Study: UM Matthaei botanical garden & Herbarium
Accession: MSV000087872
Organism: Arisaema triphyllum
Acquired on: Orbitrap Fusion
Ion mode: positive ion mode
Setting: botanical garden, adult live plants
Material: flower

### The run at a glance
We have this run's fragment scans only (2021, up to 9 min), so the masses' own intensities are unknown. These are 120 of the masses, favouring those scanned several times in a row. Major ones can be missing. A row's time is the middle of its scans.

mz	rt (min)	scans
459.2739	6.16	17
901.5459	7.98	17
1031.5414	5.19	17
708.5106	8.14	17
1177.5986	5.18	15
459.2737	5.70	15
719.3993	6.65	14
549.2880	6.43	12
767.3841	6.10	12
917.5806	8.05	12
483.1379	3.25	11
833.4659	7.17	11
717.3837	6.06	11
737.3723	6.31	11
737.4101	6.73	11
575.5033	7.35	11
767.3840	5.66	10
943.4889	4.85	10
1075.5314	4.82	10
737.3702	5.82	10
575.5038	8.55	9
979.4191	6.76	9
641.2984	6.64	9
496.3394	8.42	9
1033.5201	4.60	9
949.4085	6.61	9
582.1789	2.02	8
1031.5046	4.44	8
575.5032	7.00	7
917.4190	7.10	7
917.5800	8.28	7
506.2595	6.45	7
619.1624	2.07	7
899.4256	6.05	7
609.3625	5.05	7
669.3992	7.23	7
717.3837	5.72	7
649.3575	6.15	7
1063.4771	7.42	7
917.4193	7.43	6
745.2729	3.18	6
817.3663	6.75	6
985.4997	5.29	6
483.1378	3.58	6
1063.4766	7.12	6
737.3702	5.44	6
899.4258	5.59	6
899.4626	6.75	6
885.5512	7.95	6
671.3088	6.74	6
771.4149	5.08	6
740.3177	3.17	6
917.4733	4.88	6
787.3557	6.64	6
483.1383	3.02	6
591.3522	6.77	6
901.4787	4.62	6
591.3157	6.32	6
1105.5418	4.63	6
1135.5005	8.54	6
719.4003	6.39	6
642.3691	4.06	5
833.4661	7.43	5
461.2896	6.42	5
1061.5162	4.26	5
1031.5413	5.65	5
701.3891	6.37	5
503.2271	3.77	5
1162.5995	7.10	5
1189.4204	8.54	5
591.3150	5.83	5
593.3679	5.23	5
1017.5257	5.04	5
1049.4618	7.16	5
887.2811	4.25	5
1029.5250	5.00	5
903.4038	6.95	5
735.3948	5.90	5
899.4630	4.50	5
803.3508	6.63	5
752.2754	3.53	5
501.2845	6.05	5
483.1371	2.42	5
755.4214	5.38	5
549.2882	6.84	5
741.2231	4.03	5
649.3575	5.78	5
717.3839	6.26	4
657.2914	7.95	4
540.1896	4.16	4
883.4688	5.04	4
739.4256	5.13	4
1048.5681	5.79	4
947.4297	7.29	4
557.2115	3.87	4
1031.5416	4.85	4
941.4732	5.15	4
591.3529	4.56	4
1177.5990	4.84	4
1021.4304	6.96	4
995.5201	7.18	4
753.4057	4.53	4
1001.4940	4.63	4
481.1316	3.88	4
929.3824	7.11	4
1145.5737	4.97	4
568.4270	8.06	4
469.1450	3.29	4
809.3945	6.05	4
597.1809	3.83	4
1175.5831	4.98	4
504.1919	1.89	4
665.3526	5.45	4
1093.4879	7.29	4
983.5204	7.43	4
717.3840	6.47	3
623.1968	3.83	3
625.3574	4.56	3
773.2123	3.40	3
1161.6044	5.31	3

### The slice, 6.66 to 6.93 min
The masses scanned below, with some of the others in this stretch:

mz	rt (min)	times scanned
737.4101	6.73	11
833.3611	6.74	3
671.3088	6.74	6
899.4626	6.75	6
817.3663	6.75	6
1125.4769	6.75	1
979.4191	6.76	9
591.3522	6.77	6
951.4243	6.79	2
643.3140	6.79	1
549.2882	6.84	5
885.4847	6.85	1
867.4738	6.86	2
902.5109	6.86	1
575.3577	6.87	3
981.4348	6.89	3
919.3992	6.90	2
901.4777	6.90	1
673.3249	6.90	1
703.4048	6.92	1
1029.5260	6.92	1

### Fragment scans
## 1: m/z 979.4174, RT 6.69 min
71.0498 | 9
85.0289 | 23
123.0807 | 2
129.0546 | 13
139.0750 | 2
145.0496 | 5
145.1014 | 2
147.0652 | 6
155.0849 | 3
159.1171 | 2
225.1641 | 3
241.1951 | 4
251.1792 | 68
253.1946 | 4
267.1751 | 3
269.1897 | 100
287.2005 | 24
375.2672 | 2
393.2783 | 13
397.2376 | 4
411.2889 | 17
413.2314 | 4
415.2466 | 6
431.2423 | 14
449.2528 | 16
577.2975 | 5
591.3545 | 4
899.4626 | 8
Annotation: Small ions: 147.0652 C6H11O4+, 85.0289 C4H5O2+.

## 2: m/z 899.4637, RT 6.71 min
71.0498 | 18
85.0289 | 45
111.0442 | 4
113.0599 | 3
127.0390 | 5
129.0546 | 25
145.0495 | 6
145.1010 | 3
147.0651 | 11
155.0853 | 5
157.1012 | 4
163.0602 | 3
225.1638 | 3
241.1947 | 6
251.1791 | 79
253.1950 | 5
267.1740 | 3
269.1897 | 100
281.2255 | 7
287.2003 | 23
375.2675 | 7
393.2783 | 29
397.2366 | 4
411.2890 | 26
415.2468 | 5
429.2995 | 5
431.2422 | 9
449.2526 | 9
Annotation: Ion formula C45H71O18+; adduct and structure open. Estimated probability 0.96.
Assigned peaks:
  71.0498 = C4H7O+
  85.0289 = C4H5O2+
  147.0651 = C6H11O4+
  155.0853 = C12H11+
  241.1947 = C18H25+
  253.1950 = C19H25+
  281.2255 = C21H29+
  375.2675 = C27H35O+
  393.2783 = C27H37O2+
  397.2366 = C25H33O4+
  411.2890 = C27H39O3+
  415.2468 = C25H35O5+
  429.2995 = C27H41O4+
  431.2422 = C25H35O6+
  449.2526 = C25H37O7+

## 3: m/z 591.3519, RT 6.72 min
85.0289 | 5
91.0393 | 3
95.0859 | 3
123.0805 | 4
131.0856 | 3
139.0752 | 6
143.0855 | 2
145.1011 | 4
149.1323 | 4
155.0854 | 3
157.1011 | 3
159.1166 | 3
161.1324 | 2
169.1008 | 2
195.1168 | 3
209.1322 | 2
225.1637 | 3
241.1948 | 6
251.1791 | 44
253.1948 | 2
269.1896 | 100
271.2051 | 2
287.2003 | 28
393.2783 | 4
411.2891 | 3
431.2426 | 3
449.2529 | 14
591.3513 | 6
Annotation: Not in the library, but it fragments like (1beta,3beta,9xi,11alpha,14xi)-1,3,11-Trihydroxyfurosta-5,20(22),25-trien-27-yl beta-D-glucopyranoside (C=C(CCC1=C(C)C2C(CC3C4CC=C5CC(O)CC(O)C5(C)C4C(O)CC32C)O1)COC1OC(CO)C(O)C(O)C1O) offset by -15.9949 = -O. Likely C33H50O9, observed as [M+H]+. The scaffold is a hypothesis.
Assigned peaks:
  85.0289 = C4H5O2+
  95.0859 = C7H11+
  123.0805 = C8H11O+
  131.0856 = C10H11+
  139.0752 = C8H11O2+
  145.1011 = C11H13+
  155.0854 = C12H11+
  157.1011 = C12H13+
  159.1166 = C12H15+
  209.1322 = C16H17+
  225.1637 = C17H21+
  253.1948 = C19H25+
  393.2783 = C27H37O2+ loss of C6H14O7
  411.2891 = C27H39O3+ loss of C6H12O6
  591.3513 = C33H51O9+ precursor

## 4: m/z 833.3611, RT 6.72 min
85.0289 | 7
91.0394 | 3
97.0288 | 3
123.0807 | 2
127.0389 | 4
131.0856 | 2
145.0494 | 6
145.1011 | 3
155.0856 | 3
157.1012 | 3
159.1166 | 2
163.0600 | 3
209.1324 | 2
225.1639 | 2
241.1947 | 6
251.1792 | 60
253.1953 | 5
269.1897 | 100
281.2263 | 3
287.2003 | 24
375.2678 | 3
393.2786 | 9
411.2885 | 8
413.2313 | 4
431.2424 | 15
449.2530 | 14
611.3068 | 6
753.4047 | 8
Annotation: Ion formula C39H61O17S+; adduct and structure open. Estimated probability 0.93. Class: Steroids and steroid derivatives.
Assigned peaks:
  85.0289 = C4H5O2+
  241.1947 = C18H25+
  253.1953 = C19H25+
  393.2786 = C27H37O2+
  411.2885 = C27H39O3+
  413.2313 = C25H33O5+
  431.2424 = C25H35O6+
  449.2530 = C25H37O7+
  611.3068 = C31H47O12+
  753.4047 = C39H61O14+ loss of SO3

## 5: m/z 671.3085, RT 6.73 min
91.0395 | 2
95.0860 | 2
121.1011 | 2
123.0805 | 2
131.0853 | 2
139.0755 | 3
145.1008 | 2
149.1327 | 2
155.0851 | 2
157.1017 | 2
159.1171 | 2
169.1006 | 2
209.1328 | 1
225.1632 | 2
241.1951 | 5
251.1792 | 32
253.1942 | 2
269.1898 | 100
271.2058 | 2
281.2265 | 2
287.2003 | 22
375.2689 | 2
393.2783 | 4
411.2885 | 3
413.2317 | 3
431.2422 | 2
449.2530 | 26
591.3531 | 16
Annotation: C33H51O12S+; most likely C33H50O12S as [M+H]+. No structure assigned. Estimated probability 0.73. Class: Steroids and steroid derivatives.
Assigned peaks:
  241.1951 = C18H25+
  393.2783 = C27H37O2+
  449.2530 = C25H37O7+
  591.3531 = C33H51O9+ loss of SO3

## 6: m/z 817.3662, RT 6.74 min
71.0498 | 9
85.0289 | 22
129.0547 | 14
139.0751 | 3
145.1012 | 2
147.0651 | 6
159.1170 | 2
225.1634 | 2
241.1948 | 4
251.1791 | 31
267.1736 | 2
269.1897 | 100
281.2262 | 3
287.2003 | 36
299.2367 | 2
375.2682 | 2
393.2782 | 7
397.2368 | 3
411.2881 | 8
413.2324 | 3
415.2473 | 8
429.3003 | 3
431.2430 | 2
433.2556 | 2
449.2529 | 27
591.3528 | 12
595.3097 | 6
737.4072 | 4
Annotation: Small ions: 147.0651 C6H11O4+, 85.0289 C4H5O2+.

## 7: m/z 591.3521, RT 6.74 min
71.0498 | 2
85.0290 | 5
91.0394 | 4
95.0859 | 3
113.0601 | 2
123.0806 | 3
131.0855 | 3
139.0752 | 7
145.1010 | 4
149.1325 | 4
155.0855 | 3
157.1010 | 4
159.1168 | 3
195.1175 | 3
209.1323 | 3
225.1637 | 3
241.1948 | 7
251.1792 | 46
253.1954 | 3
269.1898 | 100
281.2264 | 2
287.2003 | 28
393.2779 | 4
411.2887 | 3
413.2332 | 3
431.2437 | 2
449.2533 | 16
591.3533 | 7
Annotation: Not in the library, but it fragments like (1beta,3beta,9xi,11alpha,14xi)-1,3,11-Trihydroxyfurosta-5,20(22),25-trien-27-yl beta-D-glucopyranoside (C=C(CCC1=C(C)C2C(CC3C4CC=C5CC(O)CC(O)C5(C)C4C(O)CC32C)O1)COC1OC(CO)C(O)C(O)C1O) offset by -15.9949 = -O. Likely C33H50O9, observed as [M+H]+. The scaffold is a hypothesis.
Assigned peaks:
  71.0498 = C4H7O+
  85.0290 = C4H5O2+
  95.0859 = C7H11+
  113.0601 = C6H9O2+
  123.0806 = C8H11O+
  131.0855 = C10H11+
  139.0752 = C8H11O2+
  145.1010 = C11H13+
  155.0855 = C12H11+
  157.1010 = C12H13+
  159.1168 = C12H15+
  209.1323 = C16H17+
  225.1637 = C17H21+
  253.1954 = C19H25+
  281.2264 = C21H29+
  393.2779 = C27H37O2+ loss of C6H14O7
  411.2887 = C27H39O3+ loss of C6H12O6
  591.3533 = C33H51O9+ precursor

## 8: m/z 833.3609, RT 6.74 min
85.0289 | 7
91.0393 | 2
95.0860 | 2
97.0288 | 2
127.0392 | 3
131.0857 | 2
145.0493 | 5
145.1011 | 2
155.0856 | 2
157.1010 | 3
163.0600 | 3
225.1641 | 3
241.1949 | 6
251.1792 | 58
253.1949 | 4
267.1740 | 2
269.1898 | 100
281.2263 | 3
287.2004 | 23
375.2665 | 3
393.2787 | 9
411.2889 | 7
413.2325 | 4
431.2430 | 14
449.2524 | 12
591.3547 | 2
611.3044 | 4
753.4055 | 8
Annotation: Ion formula C39H61O17S+; adduct and structure open. Estimated probability 0.93. Class: Steroids and steroid derivatives.
Assigned peaks:
  85.0289 = C4H5O2+
  241.1949 = C18H25+
  253.1949 = C19H25+
  393.2787 = C27H37O2+
  411.2889 = C27H39O3+
  413.2325 = C25H33O5+
  431.2430 = C25H35O6+
  449.2524 = C25H37O7+
  611.3044 = C31H47O12+
  753.4055 = C39H61O14+ loss of SO3

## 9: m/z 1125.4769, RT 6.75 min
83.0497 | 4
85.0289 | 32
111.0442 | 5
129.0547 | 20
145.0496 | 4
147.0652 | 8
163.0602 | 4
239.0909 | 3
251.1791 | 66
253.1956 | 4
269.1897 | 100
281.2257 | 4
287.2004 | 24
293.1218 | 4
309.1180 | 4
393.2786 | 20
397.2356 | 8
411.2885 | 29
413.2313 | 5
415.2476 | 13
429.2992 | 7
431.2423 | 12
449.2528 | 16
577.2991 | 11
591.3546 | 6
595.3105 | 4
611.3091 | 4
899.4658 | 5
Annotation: Small ions: 147.0652 C6H11O4+, 111.0442 C6H7O2+, 85.0289 C4H5O2+.

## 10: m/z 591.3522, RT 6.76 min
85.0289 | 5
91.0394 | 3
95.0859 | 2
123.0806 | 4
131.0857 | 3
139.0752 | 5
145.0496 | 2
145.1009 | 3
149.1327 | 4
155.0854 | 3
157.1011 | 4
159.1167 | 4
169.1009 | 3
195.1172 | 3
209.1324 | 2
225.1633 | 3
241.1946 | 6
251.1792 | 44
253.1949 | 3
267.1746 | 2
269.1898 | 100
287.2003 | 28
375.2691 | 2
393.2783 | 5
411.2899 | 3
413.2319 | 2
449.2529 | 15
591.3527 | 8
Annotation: Level 3: related to the [M+H]+ ion of (1beta,3beta,9xi,11alpha,14xi)-1,3,11-Trihydroxyfurosta-5,20(22),25-trien-27-yl beta-D-glucopyranoside, C=C(CCC1=C(C)C2C(CC3C4CC=C5CC(O)CC(O)C5(C)C4C(O)CC32C)O1)COC1OC(CO)C(O)C(O)C1O, with -O (-15.9949 Da). So [M+H]+ of C33H50O9. The link is tentative.
Assigned peaks:
  85.0289 = C4H5O2+
  95.0859 = C7H11+
  123.0806 = C8H11O+
  131.0857 = C10H11+
  139.0752 = C8H11O2+
  145.1009 = C11H13+
  155.0854 = C12H11+
  157.1011 = C12H13+
  159.1167 = C12H15+
  209.1324 = C16H17+
  225.1633 = C17H21+
  253.1949 = C19H25+
  267.1746 = C19H23O+
  393.2783 = C27H37O2+ loss of C6H14O7
  411.2899 = C27H39O3+ loss of C6H12O6
  591.3527 = C33H51O9+ precursor

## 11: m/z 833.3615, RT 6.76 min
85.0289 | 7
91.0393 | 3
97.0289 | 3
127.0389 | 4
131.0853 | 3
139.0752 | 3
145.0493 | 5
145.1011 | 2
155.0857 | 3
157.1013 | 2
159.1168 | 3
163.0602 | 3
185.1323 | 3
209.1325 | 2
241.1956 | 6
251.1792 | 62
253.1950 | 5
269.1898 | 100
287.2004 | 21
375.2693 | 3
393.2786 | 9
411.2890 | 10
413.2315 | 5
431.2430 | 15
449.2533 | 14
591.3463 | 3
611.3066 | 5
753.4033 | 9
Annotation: Ion formula C39H61O17S+; adduct and structure open. Estimated probability 0.93. Class: Steroids and steroid derivatives.
Assigned peaks:
  85.0289 = C4H5O2+
  241.1956 = C18H25+
  253.1950 = C19H25+
  393.2786 = C27H37O2+
  411.2890 = C27H39O3+
  413.2315 = C25H33O5+
  431.2430 = C25H35O6+
  449.2533 = C25H37O7+
  611.3066 = C31H47O12+
  753.4033 = C39H61O14+ loss of SO3

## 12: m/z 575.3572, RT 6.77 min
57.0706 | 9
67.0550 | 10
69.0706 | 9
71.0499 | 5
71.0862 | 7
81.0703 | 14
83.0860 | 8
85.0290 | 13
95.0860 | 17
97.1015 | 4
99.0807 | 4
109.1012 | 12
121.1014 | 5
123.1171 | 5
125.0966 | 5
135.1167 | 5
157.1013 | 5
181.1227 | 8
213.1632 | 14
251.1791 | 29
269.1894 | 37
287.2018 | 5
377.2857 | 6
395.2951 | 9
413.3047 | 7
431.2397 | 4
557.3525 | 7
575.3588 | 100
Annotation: Ion formula C33H51O8+; adduct and structure open. Estimated probability 0.98.
Chance of each structure for C33H50O8 [M+H]+:
  CC1CCC2(OC1)OC1C=C3C4CC=C5CC(OC6OC(CO)C(O)C(O)C6O)CCC5(C)C4CCC3(C)C1C2C (in silico), p=12%
  something else, p=88%
Assigned peaks:
  57.0706 = C4H9+
  67.0550 = C5H7+
  69.0706 = C5H9+
  71.0499 = C4H7O+
  71.0862 = C5H11+
  81.0703 = C6H9+
  83.0860 = C6H11+
  85.0290 = C4H5O2+
  95.0860 = C7H11+
  97.1015 = C7H13+
  99.0807 = C6H11O+
  109.1012 = C8H13+
  121.1014 = C9H13+
  123.1171 = C9H15+
  125.0966 = C8H13O+
  135.1167 = C10H15+
  157.1013 = C12H13+
  181.1227 = C11H17O2+
  213.1632 = C16H21+
  395.2951 = C27H39O2+ loss of C6H12O6
  413.3047 = C27H41O3+ loss of C6H10O5
  575.3588 = C33H51O8+ precursor

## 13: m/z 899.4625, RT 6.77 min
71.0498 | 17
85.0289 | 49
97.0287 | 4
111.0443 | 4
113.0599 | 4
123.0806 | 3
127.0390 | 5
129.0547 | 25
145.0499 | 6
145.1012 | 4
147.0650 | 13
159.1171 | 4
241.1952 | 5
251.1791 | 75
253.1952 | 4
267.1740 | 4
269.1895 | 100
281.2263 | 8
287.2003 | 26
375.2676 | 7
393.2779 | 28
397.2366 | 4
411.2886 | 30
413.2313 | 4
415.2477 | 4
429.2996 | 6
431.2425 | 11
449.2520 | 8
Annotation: Ion formula C45H71O18+; adduct and structure open. Estimated probability 0.96. Class: Steroids and steroid derivatives.
Assigned peaks:
  71.0498 = C4H7O+
  85.0289 = C4H5O2+
  97.0287 = C5H5O2+
  147.0650 = C6H11O4+
  241.1952 = C18H25+
  267.1740 = C19H23O+
  281.2263 = C21H29+
  375.2676 = C27H35O+
  393.2779 = C27H37O2+
  411.2886 = C27H39O3+
  429.2996 = C27H41O4+
  431.2425 = C25H35O6+
  449.2520 = C25H37O7+

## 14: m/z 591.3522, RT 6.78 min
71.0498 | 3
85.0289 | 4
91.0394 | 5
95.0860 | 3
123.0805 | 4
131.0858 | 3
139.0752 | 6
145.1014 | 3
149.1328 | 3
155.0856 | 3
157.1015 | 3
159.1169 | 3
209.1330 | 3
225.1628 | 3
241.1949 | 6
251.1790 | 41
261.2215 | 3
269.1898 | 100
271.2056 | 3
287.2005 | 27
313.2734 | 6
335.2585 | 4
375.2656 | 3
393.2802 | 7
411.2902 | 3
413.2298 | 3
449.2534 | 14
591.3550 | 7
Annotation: Ion formula C33H51O9+; adduct and structure open. Estimated probability 1.00. Class: Steroids and steroid derivatives.
Assigned peaks:
  91.0394 = C3H7O3+
  139.0752 = C8H11O2+
  241.1949 = C18H25+
  313.2734 = C19H37O3+
  335.2585 = C21H35O3+
  449.2534 = C25H37O7+ loss of C8H14O2
  591.3550 = C33H51O9+ precursor

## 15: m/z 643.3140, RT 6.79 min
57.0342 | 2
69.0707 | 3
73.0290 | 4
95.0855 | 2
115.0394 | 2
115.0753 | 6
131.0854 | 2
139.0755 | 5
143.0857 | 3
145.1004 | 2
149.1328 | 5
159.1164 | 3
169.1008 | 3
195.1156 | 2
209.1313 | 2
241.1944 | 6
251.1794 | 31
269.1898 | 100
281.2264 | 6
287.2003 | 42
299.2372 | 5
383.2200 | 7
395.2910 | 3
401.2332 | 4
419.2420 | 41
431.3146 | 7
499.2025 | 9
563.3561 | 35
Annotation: C32H51O11S+; most likely C32H50O11S as [M+H]+. No structure assigned. Estimated probability 0.94. Class: Steroids and steroid derivatives.
Assigned peaks:
  115.0753 = C6H11O2+
  139.0755 = C8H11O2+
  149.1328 = C11H17+
  241.1944 = C18H25+
  281.2264 = C21H29+
  299.2372 = C21H31O+
  419.2420 = C24H35O6+
  431.3146 = C27H43O4+
  563.3561 = C32H51O8+ loss of SO3

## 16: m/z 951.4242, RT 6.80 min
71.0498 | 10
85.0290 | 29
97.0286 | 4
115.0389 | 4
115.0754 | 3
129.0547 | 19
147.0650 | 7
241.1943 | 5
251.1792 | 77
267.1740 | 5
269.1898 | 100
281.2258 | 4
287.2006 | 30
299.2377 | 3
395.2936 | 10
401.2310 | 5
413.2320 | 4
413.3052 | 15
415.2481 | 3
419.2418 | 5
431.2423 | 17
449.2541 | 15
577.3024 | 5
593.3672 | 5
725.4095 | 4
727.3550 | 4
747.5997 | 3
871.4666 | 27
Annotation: Mass differences fit SO3 to 871.4666. Small ions: 147.0650 C6H11O4+.

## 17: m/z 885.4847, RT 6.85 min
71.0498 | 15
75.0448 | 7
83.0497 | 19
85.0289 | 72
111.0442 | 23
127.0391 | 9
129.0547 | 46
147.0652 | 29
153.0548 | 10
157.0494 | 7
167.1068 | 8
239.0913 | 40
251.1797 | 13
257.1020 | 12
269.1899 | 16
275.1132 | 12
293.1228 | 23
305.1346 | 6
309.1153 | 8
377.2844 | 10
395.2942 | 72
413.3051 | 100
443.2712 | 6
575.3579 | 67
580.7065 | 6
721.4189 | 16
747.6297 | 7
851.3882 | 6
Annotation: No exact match. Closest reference: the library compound, COC1(CCC(C)COC2OC(CO)C(O)C(O)C2O)OC2CC3C4CC=C5CC(OC6OC(CO)C(OC7OC(CO)C(O)C7O)C(OC7OC(C)C(O)C(O)C7O)C6O)CCC5(C)C4CCC3(C)C2C1C ([M+H-H2O]+ 1031.5421), shifted by -146.0579 (-C6H10O4). That gives C45H73O17+. The formula is firmer than the structure.
Assigned peaks:
  71.0498 = C4H7O+
  83.0497 = C5H7O+
  85.0289 = C4H5O2+
  111.0442 = C6H7O2+
  147.0652 = C6H11O4+
  153.0548 = C8H9O3+
  239.0913 = C12H15O5+
  257.1020 = C12H17O6+
  275.1132 = C12H19O7+
  293.1228 = C12H21O8+
  395.2942 = C27H39O2+
  413.3051 = C27H41O3+
  575.3579 = C33H51O8+

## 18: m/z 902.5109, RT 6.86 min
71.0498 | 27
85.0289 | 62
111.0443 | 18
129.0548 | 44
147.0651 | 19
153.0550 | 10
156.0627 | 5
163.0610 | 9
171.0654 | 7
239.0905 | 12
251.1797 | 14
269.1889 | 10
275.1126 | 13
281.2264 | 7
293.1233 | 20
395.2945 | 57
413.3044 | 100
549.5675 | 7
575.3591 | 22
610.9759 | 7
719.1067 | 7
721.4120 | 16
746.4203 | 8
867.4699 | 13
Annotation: [M+NH4]+ of C45H72O17; a weak lead is CC1CCC2(OC1)OC1CC3C4CC=C5CC(OC6OC(CO)C(OC7OC(C)C(O)C(O)C7OC7OC(C)C(O)C(O)C7O)C(O)C6O)CCC5(C)C4CCC3(C)C1(O)C2C or something close to it. Estimated probability 0.51. Class: Steroids and steroid derivatives.
Assigned peaks:
  71.0498 = C4H7O+
  85.0289 = C4H5O2+
  111.0443 = C6H7O2+
  147.0651 = C6H11O4+
  153.0550 = C8H9O3+
  163.0610 = C6H11O5+
  171.0654 = C8H11O4+
  239.0905 = C12H15O5+
  275.1126 = C12H19O7+
  281.2264 = C21H29+
  293.1233 = C12H21O8+
  395.2945 = C27H39O2+
  413.3044 = C27H41O3+
  575.3591 = C33H51O8+

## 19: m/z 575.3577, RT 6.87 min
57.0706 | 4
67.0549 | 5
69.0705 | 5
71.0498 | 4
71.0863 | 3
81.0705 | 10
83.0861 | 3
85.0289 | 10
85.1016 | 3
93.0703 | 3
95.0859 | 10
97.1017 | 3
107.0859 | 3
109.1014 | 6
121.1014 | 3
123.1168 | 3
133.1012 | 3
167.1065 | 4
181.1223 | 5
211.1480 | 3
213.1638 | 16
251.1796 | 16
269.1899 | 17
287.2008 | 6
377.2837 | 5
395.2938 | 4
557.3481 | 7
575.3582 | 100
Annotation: Ion formula C33H51O8+; adduct and structure open. Estimated probability 0.98.
Chance of each structure for C33H50O8 [M+H]+:
  CC1CCC2(OC1)OC1C=C3C4CC=C5CC(OC6OC(CO)C(O)C(O)C6O)CCC5(C)C4CCC3(C)C1C2C (in silico), p=12%
  something else, p=88%
Assigned peaks:
  57.0706 = C4H9+
  67.0549 = C5H7+
  69.0705 = C5H9+
  71.0498 = C4H7O+
  71.0863 = C5H11+
  81.0705 = C6H9+
  83.0861 = C6H11+
  85.0289 = C4H5O2+
  85.1016 = C6H13+
  93.0703 = C7H9+
  95.0859 = C7H11+
  97.1017 = C7H13+
  107.0859 = C8H11+
  109.1014 = C8H13+
  121.1014 = C9H13+
  123.1168 = C9H15+
  133.1012 = C10H13+
  167.1065 = C10H15O2+
  181.1223 = C11H17O2+
  211.1480 = C16H19+
  213.1638 = C16H21+
  377.2837 = C27H37O+ loss of C6H14O7
  395.2938 = C27H39O2+ loss of C6H12O6
  557.3481 = C33H49O7+ loss of H2O
  575.3582 = C33H51O8+ precursor

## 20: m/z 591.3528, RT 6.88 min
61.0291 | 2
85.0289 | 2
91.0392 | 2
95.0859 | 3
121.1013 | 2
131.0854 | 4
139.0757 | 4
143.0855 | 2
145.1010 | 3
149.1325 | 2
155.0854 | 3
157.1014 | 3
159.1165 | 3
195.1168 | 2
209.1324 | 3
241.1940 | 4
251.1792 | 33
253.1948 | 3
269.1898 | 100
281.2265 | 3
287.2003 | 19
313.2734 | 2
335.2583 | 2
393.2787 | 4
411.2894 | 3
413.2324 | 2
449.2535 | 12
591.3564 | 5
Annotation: C33H51O9+; most likely C33H50O9 as [M+H]+. No structure assigned. Estimated probability 0.90. Class: Steroids and steroid derivatives.
Chance of each structure for C33H50O9 [M+H]+:
  C=C(CCC1=C(C)C2C(CC3C4CC=C5CC(O)CC(O)C5(C)C4CCC32C)O1)COC1OC(CO)C(O)C(O)C1O, p=4%
  C=C1CCC2(OC1)OC1CC3C4CC=C5CC(OC6OC(CO)C(O)C(O)C6O)CC(O)C5(C)C4CCC3(C)C1C2C (in silico), p=4%
  C=C1CCC2(OC1)OC1CC3C4CC=C5CC(OC6C(O)C(O)OC(CO)C6O)CC(O)C5(C)C4CCC3(C)C1C2C, p=3%
  something else, p=89%
Assigned peaks:
  139.0757 = C8H11O2+
  449.2535 = C25H37O7+ loss of C8H14O2
  591.3564 = C33H51O9+ precursor

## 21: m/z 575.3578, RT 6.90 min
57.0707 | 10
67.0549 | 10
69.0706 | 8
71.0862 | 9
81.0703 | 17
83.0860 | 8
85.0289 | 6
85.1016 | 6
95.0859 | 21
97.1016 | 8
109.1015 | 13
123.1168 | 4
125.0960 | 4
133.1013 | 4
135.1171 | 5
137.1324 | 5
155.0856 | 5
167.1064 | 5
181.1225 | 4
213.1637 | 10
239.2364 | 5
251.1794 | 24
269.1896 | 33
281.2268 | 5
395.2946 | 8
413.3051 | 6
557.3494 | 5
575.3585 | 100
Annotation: Ion formula C33H51O8+; adduct and structure open. Estimated probability 0.98.
Chance of each structure for C33H50O8 [M+H]+:
  CC1CCC2(OC1)OC1C=C3C4CC=C5CC(OC6OC(CO)C(O)C(O)C6O)CCC5(C)C4CCC3(C)C1C2C (in silico), p=12%
  something else, p=88%
Assigned peaks:
  57.0707 = C4H9+
  67.0549 = C5H7+
  69.0706 = C5H9+
  71.0862 = C5H11+
  81.0703 = C6H9+
  83.0860 = C6H11+
  85.0289 = C4H5O2+
  85.1016 = C6H13+
  95.0859 = C7H11+
  97.1016 = C7H13+
  109.1015 = C8H13+
  123.1168 = C9H15+
  125.0960 = C8H13O+
  133.1013 = C10H13+
  135.1171 = C10H15+
  137.1324 = C10H17+
  155.0856 = C12H11+
  167.1064 = C10H15O2+
  181.1225 = C11H17O2+
  213.1637 = C16H21+
  239.2364 = C16H31O+
  281.2268 = C21H29+
  395.2946 = C27H39O2+ loss of C6H12O6
  413.3051 = C27H41O3+ loss of C6H10O5
  575.3585 = C33H51O8+ precursor

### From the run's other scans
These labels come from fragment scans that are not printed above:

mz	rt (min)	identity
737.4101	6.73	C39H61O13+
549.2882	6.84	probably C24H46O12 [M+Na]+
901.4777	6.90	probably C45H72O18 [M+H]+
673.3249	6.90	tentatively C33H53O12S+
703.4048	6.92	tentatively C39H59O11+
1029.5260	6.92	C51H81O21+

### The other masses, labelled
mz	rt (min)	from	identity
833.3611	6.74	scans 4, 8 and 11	C39H61O17S+
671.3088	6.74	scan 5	probably C33H50O12S [M+H]+
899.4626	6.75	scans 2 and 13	C45H71O18+
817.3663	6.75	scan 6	unknown
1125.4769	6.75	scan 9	unknown
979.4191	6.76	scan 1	unknown
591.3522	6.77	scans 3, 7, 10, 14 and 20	probably C33H50O9 [M+H]+
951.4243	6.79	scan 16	unknown
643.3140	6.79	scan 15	probably C32H50O11S [M+H]+
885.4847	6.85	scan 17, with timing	probably [M+H]+ of the molecule that gives 902.5109 (C45H72O17)
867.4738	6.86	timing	probably [M+H-H2O]+ of the molecule that gives 902.5109 (C45H72O17)
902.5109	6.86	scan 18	tentatively CC1CCC2(OC1)OC1CC3C4CC=C5CC(OC6OC(CO)C(OC7OC(C)C(O)C(O)C7OC7OC(C)C(O)C(O)C7O)C(O)C6O)CCC5(C)C4CCC3(C)C1(O)C2C or an isomer, C45H72O17 [M+NH4]+
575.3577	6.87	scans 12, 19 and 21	C33H51O8+
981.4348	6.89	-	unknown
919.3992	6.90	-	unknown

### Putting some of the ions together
- At 6.86 min, 3 masses probably come from one molecule, tentatively CC1CCC2(OC1)OC1CC3C4CC=C5CC(OC6OC(CO)C(OC7OC(C)C(O)C(O)C7OC7OC(C)C(O)C(O)C7O)C(O)C6O)CCC5(C)C4CCC3(C)C1(O)C2C or an isomer (C45H72O17): 902.5109 [M+NH4]+, 885.4847 [M+H]+ and 867.4738 [M+H-H2O]+.